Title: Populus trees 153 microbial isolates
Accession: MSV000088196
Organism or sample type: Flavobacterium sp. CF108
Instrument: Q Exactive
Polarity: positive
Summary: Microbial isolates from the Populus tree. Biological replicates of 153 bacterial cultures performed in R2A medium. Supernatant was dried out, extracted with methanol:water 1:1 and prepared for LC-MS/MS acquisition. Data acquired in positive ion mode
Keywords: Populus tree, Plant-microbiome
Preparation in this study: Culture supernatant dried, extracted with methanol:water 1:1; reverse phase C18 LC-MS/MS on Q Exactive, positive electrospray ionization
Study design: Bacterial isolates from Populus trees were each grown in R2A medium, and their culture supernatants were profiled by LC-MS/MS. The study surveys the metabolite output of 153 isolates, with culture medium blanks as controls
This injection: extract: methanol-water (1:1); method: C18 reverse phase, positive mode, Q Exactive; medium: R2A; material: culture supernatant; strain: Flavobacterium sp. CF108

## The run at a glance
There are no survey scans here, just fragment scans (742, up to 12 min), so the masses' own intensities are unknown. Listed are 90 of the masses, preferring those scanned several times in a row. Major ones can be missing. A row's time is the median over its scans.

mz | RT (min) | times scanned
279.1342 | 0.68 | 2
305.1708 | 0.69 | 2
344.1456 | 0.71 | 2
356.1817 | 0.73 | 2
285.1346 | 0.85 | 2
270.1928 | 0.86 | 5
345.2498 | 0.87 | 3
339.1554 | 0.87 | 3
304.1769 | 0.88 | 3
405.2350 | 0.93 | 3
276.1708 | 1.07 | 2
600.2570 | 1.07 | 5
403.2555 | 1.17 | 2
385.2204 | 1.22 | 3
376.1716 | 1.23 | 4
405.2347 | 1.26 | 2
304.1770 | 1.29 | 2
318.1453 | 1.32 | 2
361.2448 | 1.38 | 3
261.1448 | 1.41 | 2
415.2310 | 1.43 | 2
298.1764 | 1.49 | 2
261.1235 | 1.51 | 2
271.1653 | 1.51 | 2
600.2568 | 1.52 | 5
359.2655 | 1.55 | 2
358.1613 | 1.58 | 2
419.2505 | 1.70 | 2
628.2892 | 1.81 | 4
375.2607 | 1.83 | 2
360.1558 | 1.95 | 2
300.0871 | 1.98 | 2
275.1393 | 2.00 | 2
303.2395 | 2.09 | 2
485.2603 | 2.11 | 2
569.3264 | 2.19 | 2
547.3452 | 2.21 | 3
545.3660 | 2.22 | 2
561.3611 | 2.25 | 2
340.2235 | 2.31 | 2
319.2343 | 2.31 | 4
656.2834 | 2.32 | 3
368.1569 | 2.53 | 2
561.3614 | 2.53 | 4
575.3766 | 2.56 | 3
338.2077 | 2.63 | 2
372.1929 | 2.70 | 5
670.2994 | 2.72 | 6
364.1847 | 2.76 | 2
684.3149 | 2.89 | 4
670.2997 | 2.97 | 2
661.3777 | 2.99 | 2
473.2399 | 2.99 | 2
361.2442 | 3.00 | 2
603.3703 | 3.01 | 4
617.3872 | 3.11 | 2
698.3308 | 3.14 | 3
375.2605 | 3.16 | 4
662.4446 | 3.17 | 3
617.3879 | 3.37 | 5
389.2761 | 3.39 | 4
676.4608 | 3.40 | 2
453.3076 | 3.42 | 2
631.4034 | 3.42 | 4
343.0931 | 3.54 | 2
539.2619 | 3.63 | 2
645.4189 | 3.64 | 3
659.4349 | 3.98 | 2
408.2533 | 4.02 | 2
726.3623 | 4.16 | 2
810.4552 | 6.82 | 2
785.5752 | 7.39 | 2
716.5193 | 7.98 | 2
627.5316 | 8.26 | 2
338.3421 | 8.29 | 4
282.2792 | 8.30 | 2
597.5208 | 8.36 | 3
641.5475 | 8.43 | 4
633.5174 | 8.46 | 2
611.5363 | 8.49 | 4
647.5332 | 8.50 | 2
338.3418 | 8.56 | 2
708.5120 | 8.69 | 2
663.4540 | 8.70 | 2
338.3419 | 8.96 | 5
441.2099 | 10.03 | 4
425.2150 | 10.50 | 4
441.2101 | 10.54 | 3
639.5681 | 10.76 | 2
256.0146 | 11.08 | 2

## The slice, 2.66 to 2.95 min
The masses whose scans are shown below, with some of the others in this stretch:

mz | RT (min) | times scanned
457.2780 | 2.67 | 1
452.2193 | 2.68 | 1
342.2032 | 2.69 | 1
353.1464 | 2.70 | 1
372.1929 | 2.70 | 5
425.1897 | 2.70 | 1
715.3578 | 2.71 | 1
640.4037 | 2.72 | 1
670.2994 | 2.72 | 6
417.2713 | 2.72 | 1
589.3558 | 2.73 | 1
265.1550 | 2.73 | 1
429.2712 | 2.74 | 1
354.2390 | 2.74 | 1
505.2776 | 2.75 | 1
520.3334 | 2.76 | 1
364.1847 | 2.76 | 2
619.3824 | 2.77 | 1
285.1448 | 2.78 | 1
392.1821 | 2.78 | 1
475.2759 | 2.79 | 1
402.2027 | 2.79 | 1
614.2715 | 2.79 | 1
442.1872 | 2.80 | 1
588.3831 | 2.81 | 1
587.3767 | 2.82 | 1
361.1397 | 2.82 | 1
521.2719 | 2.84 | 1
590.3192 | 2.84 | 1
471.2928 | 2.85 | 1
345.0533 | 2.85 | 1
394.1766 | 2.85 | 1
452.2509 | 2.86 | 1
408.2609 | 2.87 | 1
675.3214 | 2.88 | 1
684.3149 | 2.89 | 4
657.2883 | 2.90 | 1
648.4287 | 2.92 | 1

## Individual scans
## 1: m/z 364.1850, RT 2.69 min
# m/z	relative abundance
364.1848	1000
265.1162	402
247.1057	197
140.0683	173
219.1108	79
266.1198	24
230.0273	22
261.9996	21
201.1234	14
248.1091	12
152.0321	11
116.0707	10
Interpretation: C16H27N3NaO5+; most likely C16H27N3O5 as [M+Na]+. No structure assigned.
Peak assignments:
  140.0683 = C5H11NNaO2+
  219.1108 = C10H16N2NaO2+ loss of C6H11NO3
  247.1057 = C11H16N2NaO3+ loss of C5H11NO2
  265.1162 = C11H18N2NaO4+ loss of C5H9NO
  364.1848 = precursor

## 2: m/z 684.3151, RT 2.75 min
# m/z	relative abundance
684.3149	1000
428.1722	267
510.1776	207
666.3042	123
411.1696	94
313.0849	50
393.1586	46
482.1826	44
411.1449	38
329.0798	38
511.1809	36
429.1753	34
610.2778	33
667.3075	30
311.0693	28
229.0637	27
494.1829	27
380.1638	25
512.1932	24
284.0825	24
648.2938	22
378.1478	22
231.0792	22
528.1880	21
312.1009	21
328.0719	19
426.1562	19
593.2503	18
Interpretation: Ion C33H43FN7O8+; neutral C33H42FN7O8, RDBE 16; structure open.
Peak assignments:
  229.0637 = C10H6FN6+
  231.0792 = C10H8FN6+
  311.0693 = C14H8FN6O2+
  312.1009 = C14H11FN7O+
  313.0849 = C14H10FN6O2+
  328.0719 = C19H10N3O3+
  329.0798 = C14H10FN6O3+
  378.1478 = C19H17FN7O+
  510.1776 = C25H25FN5O6+ loss of C8H18N2O2
  512.1932 = C25H27FN5O6+ loss of C8H16N2O2
  528.1880 = C25H27FN5O7+ loss of C8H16N2O
  648.2938 = C33H39FN7O6+ loss of 2 H2O
  666.3042 = C33H41FN7O7+ loss of H2O
  684.3149 = precursor

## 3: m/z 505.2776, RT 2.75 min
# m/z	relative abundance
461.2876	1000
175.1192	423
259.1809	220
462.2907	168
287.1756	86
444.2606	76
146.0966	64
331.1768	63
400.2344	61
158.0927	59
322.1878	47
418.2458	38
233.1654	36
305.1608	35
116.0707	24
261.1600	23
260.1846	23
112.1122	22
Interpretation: C24H37N6O6+; most likely C24H36N6O6 as [M+H]+. No structure assigned.
Peak assignments:
  146.0966 = C10H12N+
  158.0927 = C6H12N3O2+
  175.1192 = C6H15N4O2+
  259.1809 = C16H23N2O+
  287.1756 = C17H23N2O2+
  322.1878 = C15H24N5O3+ loss of C9H13NO3
  331.1768 = C17H23N4O3+ loss of C7H14N2O3
  400.2344 = C21H30N5O3+ loss of C3H7NO3
  444.2606 = C23H34N5O4+ loss of CH3NO2
  461.2876 = C23H37N6O4+ loss of CO2

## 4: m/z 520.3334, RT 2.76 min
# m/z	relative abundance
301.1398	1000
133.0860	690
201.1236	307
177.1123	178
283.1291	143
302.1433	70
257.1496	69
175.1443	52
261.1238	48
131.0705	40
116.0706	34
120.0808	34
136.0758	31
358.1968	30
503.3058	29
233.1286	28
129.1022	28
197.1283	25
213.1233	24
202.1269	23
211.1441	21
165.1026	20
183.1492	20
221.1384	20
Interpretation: Best ion formula, uncertain: C22H50NO12+. Much of the strong signal is not assigned to this ion.

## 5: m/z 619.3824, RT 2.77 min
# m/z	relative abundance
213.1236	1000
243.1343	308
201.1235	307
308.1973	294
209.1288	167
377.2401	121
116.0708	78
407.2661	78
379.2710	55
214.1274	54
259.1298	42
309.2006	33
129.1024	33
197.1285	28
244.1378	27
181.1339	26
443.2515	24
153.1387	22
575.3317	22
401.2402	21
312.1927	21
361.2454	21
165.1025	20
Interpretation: C31H51N6O7+; most likely C31H50N6O7 as [M+H]+. No structure assigned.
Peak assignments:
  116.0708 = C5H10NO2+
  201.1235 = C9H17N2O3+
  209.1288 = C11H17N2O2+
  213.1236 = C10H17N2O3+
  243.1343 = C11H19N2O4+
  308.1973 = C16H26N3O3+
  377.2401 = C16H33N4O6+
  379.2710 = C20H35N4O3+
  407.2661 = C21H35N4O4+

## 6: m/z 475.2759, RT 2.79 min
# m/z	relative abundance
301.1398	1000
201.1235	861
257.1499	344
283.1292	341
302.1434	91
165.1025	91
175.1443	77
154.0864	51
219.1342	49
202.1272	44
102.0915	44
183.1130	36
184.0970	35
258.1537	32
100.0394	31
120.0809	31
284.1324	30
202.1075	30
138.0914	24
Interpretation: C21H39N4O8+; most likely C21H38N4O8 as [M+H]+. No structure assigned.
Peak assignments:
  102.0915 = C5H12NO+
  154.0864 = C8H12NO2+
  165.1025 = C9H13N2O+
  175.1443 = C8H19N2O2+
  201.1235 = C9H17N2O3+
  219.1342 = C9H19N2O4+
  257.1499 = C12H21N2O4+
  283.1292 = C13H19N2O5+ loss of C8H20N2O3
  301.1398 = C13H21N2O6+ loss of C8H18N2O2

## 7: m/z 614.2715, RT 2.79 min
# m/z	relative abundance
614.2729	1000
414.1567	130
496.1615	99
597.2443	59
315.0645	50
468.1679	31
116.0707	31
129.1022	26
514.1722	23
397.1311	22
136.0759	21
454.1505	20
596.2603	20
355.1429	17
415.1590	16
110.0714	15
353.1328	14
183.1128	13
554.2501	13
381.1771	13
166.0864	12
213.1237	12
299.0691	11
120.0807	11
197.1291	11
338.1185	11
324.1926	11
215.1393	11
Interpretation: Losses from the precursor: NH3 to 597.2443, H2O to 596.2603. Small ions: 166.0864 C9H12NO2+, 136.0759 C8H10NO+, 129.1022 C6H13N2O+, 120.0807 C8H10N+, 116.0707 C5H10NO2+, 110.0714 C5H8N3+. Formula candidates: C26H45N3NaO10S+ 0.19.

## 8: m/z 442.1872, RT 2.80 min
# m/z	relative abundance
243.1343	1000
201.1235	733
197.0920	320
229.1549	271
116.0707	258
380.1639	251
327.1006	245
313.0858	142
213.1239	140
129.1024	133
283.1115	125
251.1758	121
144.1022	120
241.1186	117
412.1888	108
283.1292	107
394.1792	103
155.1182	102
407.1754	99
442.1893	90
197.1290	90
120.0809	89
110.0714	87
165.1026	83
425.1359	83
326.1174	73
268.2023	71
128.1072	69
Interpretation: Small ions: 165.1026 C9H13N2O+, 155.1182 C8H15N2O+, 144.1022 C7H14NO2+, 129.1024 C6H13N2O+, 128.1072 C7H14NO+, 120.0809 C8H10N+, 116.0707 C5H10NO2+, 110.0714 C5H8N3+.

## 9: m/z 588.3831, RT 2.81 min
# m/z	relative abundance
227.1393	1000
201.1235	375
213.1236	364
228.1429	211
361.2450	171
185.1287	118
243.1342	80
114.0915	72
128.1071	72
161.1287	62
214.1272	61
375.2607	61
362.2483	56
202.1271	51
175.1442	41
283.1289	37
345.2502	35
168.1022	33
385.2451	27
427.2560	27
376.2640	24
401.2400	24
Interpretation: Small ions: 161.1287 C7H17N2O2+, 128.1071 C7H14NO+, 114.0915 C6H12NO+.

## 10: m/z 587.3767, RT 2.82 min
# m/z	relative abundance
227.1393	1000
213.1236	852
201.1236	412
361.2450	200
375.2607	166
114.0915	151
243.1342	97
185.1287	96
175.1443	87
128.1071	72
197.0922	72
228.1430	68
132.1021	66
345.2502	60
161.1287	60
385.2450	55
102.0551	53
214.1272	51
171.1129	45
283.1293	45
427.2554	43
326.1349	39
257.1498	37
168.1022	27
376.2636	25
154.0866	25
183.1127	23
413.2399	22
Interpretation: [M+H]+ of C27H50N6O8; best candidate, uncertain: CC(=O)NCCCCCNC(=O)CCC(=O)N(O)CCCCCNC(=O)CCC(=O)N(O)CCCCCNC(C)=O.
Structure candidates for C27H50N6O8 [M+H]+, most likely first:
  0.54 CC(=O)NCCCCCNC(=O)CCC(=O)N(O)CCCCCNC(=O)CCC(=O)N(O)CCCCCNC(C)=O
  0.12 CC(=O)NCCCCCNC(=O)CCC(=O)NCCCCCN(O)C(=O)CCC(=O)NCCCCCN(O)C(C)=O
  0.34 none of these
Peak assignments:
  102.0551 = C4H8NO2+
  114.0915 = C6H12NO+
  128.1071 = C7H14NO+
  132.1021 = C6H14NO2+
  161.1287 = C7H17N2O2+
  171.1129 = C8H15N2O2+
  175.1443 = C8H19N2O2+
  185.1287 = C9H17N2O2+
  197.0922 = C9H13N2O3+
  201.1236 = C9H17N2O3+
  213.1236 = C10H17N2O3+
  227.1393 = C11H19N2O3+
  243.1342 = C11H19N2O4+
  283.1293 = C13H19N2O5+
  345.2502 = C16H33N4O4+
  361.2450 = C16H33N4O5+
  375.2607 = C17H35N4O5+
  385.2450 = C18H33N4O5+
  427.2554 = C20H35N4O6+ loss of C7H16N2O2

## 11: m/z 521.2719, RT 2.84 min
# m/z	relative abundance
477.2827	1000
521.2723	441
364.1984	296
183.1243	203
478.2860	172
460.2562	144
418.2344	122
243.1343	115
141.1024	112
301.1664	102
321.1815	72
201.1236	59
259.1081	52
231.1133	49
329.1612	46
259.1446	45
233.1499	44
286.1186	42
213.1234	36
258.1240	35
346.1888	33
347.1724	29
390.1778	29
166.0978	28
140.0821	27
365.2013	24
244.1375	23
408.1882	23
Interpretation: Best ion formula, uncertain: C24H37N6O7+.
Peak assignments:
  141.1024 = C7H13N2O+
  183.1243 = C8H15N4O+
  201.1236 = C9H17N2O3+
  231.1133 = C13H15N2O2+
  233.1499 = C10H21N2O4+
  243.1343 = C11H19N2O4+
  259.1081 = C14H15N2O3+
  259.1446 = C15H19N2O2+
  286.1186 = C15H16N3O3+
  301.1664 = C16H21N4O2+
  321.1815 = C17H25N2O4+
  329.1612 = C17H21N4O3+ loss of C7H16N2O4
  364.1984 = C17H26N5O4+ loss of C7H11NO3
  418.2344 = C22H32N3O5+ loss of C2H5N3O2
  460.2562 = C23H34N5O5+ loss of CH3NO2
  477.2827 = C23H37N6O5+ loss of CO2
  521.2723 = precursor

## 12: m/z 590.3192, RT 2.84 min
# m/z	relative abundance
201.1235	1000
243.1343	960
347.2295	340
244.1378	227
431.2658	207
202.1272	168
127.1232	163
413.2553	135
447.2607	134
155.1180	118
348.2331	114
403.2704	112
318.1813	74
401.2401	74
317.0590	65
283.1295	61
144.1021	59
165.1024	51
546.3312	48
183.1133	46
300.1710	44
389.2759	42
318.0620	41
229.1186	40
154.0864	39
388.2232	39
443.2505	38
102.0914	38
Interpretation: C29H44N5O8+; most likely C29H43N5O8 as [M+H]+. No structure assigned. This scan alone may not settle the call.
Peak assignments:
  127.1232 = C7H15N2+
  144.1021 = C7H14NO2+
  155.1180 = C8H15N2O+
  165.1024 = C9H13N2O+
  183.1133 = C9H15N2O2+
  201.1235 = C9H17N2O3+
  243.1343 = C11H19N2O4+
  283.1295 = C13H19N2O5+
  300.1710 = C17H22N3O2+
  318.1813 = C17H24N3O3+
  347.2295 = C15H31N4O5+
  389.2759 = C18H37N4O5+
  401.2401 = C18H33N4O6+ loss of C11H11NO2
  413.2553 = C23H33N4O3+ loss of C6H11NO5
  431.2658 = C23H35N4O4+ loss of C6H9NO4
  447.2607 = C23H35N4O5+ loss of C6H9NO3

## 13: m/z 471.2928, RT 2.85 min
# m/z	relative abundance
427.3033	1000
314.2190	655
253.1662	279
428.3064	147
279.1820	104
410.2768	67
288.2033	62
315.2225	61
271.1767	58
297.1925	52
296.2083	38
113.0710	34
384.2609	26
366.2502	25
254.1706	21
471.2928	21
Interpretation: Losses from the precursor: CO2 to 427.3033.

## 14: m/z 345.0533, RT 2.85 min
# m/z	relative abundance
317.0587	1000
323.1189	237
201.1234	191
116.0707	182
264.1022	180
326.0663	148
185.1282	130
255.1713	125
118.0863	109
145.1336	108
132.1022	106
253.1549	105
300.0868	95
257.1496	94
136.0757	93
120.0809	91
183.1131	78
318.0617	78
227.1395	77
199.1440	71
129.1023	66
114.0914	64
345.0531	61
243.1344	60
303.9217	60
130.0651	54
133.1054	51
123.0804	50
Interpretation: Losses from the precursor: CO to 317.0587. Small ions: 136.0757 C8H10NO+, 132.1022 C6H14NO2+, 130.0651 C9H8N+, 129.1023 C6H13N2O+, 120.0809 C8H10N+, 118.0863 C5H12NO2+, 116.0707 C5H10NO2+, 114.0914 C6H12NO+.

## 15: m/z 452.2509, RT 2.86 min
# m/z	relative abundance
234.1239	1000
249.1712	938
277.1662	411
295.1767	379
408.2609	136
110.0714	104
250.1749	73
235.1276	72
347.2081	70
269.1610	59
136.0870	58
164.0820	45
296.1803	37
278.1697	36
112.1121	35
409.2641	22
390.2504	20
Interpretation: Best ion formula, uncertain: C21H34N5O6+.
Peak assignments:
  110.0714 = C5H8N3+
  136.0870 = C7H10N3+
  164.0820 = C8H10N3O+
  234.1239 = C12H16N3O2+
  249.1712 = C13H21N4O+
  269.1610 = C12H21N4O3+ loss of C9H13NO3
  277.1662 = C14H21N4O2+ loss of C7H13NO4
  295.1767 = C14H23N4O3+ loss of C7H11NO3
  347.2081 = C18H27N4O3+ loss of C3H7NO3
  408.2609 = C20H34N5O4+ loss of CO2

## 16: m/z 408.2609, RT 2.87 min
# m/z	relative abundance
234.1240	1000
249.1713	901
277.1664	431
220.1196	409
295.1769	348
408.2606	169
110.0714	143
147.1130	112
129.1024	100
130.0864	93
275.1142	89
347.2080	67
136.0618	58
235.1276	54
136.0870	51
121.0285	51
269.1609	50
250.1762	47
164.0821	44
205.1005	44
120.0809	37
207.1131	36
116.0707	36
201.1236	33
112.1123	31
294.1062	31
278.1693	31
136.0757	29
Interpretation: C20H34N5O4+; most likely C20H33N5O4 as [M+H]+. No structure assigned.
Peak assignments:
  110.0714 = C5H8N3+
  121.0285 = C7H5O2+
  129.1024 = C6H13N2O+
  130.0864 = C6H12NO2+
  136.0618 = C5H6N5+
  136.0870 = C7H10N3+
  147.1130 = C6H15N2O2+
  164.0821 = C8H10N3O+
  205.1005 = C16H13+
  220.1196 = C10H14N5O+ loss of C10H20O3
  234.1240 = C12H16N3O2+ loss of C8H18N2O2
  249.1713 = C13H21N4O+ loss of C7H13NO3
  269.1609 = C12H21N4O3+ loss of C8H13NO
  277.1664 = C14H21N4O2+ loss of C6H13NO2
  295.1769 = C14H23N4O3+ loss of C6H11NO
  347.2080 = C18H27N4O3+ loss of C2H7NO
  408.2606 = precursor

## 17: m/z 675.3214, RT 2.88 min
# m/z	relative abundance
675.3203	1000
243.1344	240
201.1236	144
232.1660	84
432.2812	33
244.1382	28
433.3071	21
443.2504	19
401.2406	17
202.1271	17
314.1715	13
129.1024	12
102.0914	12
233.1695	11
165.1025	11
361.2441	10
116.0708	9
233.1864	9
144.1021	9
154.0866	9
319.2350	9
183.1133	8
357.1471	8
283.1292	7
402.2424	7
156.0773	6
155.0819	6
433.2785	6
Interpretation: Best ion formula, uncertain: C31H48N4NaO11+. Another ion of the same compound would help confirm this.
Peak assignments:
  102.0914 = C5H12NO+
  129.1024 = C6H13N2O+
  165.1025 = C9H13N2O+
  201.1236 = C9H17N2O3+
  232.1660 = C10H22N3O3+
  243.1344 = C11H19N2O4+
  314.1715 = C14H24N3O5+
  361.2441 = C16H33N4O5+
  675.3203 = precursor

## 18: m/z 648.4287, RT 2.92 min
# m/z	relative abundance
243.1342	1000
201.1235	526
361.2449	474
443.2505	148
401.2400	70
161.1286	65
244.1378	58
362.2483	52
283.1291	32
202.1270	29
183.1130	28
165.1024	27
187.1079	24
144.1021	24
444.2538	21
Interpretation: [M+NH4]+ of C29H54N6O9; best candidate, uncertain: CC(=O)N(O)CCCCCNC(=O)CCC(=O)N(O)CCCCCNC(=O)CCC(=O)N(O)CCCCCNC(=O)C(C)C.
Structure candidates for C29H54N6O9 [M+NH4]+, most likely first:
  0.52 CC(=O)N(O)CCCCCNC(=O)CCC(=O)N(O)CCCCCNC(=O)CCC(=O)N(O)CCCCCNC(=O)C(C)C
  0.15 CCCC(=O)NCCCCCN(O)C(=O)CCC(=O)NCCCCCN(O)C(=O)CCC(=O)NCCCCCN(O)C(C)=O
  0.33 none of these
Peak assignments:
  161.1286 = C7H17N2O2+
  201.1235 = C9H17N2O3+
  243.1342 = C11H19N2O4+
  361.2449 = C16H33N4O5+
  401.2400 = C18H33N4O6+
  443.2505 = C20H35N4O7+

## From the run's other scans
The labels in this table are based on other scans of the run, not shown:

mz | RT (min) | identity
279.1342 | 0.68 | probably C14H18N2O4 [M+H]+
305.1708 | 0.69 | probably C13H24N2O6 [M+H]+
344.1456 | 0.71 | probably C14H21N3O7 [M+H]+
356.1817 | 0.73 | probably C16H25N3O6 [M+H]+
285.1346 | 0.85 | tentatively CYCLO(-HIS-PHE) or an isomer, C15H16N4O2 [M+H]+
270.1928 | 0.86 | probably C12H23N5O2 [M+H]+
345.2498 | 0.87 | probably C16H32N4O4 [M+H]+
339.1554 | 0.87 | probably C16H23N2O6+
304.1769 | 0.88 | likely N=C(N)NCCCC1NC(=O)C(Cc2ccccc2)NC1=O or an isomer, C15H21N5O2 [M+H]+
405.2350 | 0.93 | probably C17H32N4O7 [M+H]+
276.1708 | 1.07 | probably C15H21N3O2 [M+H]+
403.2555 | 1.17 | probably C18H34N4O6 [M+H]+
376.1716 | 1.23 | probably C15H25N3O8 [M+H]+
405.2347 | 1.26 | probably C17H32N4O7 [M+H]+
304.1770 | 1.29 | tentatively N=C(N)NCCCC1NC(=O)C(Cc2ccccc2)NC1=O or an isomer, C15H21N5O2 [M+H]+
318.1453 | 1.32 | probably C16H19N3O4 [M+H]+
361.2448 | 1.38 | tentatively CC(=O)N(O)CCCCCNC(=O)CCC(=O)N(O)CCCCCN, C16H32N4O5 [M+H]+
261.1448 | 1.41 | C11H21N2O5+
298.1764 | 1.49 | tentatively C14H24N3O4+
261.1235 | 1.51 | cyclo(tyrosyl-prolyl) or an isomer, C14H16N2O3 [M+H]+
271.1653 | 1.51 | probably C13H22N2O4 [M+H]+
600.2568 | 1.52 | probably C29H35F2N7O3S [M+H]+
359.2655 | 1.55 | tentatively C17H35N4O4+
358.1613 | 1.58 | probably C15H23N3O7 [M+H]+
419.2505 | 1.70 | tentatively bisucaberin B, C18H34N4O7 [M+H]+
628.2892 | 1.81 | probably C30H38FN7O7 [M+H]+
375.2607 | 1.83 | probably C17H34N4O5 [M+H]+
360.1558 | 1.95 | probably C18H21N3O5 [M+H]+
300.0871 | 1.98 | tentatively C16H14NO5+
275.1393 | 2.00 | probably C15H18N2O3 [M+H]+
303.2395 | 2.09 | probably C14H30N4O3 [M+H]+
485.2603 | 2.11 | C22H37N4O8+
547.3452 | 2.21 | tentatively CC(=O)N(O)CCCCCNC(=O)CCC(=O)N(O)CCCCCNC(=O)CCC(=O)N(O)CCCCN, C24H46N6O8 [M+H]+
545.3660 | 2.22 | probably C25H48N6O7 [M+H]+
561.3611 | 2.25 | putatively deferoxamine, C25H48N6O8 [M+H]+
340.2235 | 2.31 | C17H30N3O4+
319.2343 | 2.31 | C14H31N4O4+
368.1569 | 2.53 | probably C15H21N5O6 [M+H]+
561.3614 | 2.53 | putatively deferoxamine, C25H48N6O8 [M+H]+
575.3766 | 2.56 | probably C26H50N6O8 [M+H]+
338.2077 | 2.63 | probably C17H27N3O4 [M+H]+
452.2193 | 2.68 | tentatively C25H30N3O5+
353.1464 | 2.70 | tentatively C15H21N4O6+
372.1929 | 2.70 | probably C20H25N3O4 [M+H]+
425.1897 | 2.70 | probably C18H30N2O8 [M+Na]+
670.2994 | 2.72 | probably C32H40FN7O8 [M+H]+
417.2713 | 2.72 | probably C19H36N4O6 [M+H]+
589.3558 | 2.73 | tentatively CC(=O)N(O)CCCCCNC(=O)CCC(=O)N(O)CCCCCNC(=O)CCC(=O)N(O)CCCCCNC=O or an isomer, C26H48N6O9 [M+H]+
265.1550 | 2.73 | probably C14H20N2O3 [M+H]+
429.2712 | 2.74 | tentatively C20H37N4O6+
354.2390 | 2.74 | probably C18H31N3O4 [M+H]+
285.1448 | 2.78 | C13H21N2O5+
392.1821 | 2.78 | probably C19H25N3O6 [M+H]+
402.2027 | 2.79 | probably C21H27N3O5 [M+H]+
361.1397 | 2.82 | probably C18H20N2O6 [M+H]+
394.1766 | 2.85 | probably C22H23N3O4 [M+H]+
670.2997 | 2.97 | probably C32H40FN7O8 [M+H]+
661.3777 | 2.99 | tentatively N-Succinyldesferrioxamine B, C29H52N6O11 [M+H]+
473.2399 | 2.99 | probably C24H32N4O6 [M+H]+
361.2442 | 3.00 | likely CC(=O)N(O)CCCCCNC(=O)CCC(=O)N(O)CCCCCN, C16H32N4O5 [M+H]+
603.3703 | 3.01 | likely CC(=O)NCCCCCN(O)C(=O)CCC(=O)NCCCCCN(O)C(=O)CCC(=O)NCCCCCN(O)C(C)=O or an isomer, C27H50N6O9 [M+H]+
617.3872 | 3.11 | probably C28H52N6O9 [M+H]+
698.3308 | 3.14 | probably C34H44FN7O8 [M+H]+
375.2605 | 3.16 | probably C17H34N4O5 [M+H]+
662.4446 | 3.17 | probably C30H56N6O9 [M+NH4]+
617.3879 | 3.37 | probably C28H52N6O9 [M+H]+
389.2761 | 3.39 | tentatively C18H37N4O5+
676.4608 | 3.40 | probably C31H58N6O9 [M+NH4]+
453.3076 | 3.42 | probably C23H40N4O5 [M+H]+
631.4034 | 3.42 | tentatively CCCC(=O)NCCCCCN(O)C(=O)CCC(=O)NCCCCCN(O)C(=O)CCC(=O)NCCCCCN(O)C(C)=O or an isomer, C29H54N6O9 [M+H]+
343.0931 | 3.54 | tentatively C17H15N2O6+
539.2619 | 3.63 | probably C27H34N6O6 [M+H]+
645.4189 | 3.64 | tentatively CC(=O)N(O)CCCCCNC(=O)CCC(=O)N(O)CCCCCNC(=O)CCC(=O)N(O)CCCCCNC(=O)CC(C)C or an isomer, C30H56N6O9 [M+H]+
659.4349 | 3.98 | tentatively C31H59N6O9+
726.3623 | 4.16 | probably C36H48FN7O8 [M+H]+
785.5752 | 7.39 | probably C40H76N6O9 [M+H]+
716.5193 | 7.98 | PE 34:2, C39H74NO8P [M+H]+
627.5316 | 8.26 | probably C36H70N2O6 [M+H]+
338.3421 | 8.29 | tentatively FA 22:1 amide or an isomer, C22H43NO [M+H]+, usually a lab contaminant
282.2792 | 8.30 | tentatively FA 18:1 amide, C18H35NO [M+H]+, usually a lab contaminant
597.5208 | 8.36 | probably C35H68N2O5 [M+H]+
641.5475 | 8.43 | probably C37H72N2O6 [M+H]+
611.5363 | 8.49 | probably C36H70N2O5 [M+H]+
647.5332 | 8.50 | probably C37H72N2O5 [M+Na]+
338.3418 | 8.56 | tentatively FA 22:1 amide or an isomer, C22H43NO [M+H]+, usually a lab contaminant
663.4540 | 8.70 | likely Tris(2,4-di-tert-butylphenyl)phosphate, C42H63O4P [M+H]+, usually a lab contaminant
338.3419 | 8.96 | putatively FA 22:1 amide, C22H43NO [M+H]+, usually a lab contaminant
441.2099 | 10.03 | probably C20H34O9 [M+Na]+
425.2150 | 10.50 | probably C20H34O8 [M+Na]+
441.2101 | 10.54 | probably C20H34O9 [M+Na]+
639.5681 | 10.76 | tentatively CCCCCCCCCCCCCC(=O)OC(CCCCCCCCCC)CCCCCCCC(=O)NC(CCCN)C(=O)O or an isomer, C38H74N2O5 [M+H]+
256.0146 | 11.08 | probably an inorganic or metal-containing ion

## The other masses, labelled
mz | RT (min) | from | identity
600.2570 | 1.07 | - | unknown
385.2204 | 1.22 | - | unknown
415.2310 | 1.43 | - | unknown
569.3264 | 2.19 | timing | probably [M+Na]+ of the molecule that gives 547.3452 (C24H46N6O8)
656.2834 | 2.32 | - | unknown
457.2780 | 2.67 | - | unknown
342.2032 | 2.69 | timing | probably [M+H]+ of the molecule that gives 364.1847 (C16H27N3O5)
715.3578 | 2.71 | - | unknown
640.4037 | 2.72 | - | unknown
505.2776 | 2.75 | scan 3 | probably C24H36N6O6 [M+H]+
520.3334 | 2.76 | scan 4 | tentatively C22H50NO12+ (the spectrum may be mixed)
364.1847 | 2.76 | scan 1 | probably C16H27N3O5 [M+Na]+
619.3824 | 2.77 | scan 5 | probably C31H50N6O7 [M+H]+
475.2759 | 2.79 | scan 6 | probably C21H38N4O8 [M+H]+
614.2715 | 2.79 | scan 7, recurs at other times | unknown (perhaps background, or a peak's tail)
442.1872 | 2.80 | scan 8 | unknown
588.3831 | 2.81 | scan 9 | unknown
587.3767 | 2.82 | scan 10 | tentatively CC(=O)NCCCCCNC(=O)CCC(=O)N(O)CCCCCNC(=O)CCC(=O)N(O)CCCCCNC(C)=O, C27H50N6O8 [M+H]+
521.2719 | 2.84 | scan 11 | tentatively C24H37N6O7+
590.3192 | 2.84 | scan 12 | probably C29H43N5O8 [M+H]+
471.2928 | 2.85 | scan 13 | unknown
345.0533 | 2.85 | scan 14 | unknown
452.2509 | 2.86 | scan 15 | tentatively C21H34N5O6+
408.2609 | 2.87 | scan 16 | probably C20H33N5O4 [M+H]+
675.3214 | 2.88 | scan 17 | tentatively C31H48N4NaO11+
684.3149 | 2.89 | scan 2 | C33H43FN7O8+
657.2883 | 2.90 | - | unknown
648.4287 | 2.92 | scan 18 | tentatively CC(=O)N(O)CCCCCNC(=O)CCC(=O)N(O)CCCCCNC(=O)CCC(=O)N(O)CCCCCNC(=O)C(C)C, C29H54N6O9 [M+NH4]+
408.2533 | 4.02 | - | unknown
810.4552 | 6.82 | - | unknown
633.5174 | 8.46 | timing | probably [M+Na]+ of the molecule that gives 611.5363 (C36H70N2O5)
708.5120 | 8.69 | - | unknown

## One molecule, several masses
- At 2.21 min, 2 masses probably come from one molecule, tentatively CC(=O)N(O)CCCCCNC(=O)CCC(=O)N(O)CCCCCNC(=O)CCC(=O)N(O)CCCCN (C24H46N6O8): 547.3452 [M+H]+ and 569.3264 [M+Na]+.
- At 2.76 min, 2 masses probably come from one molecule, C16H27N3O5: 364.1847 [M+Na]+ and 342.2032 [M+H]+.
- At 8.49 min, 2 masses probably come from one molecule, C36H70N2O5: 611.5363 [M+H]+ and 633.5174 [M+Na]+.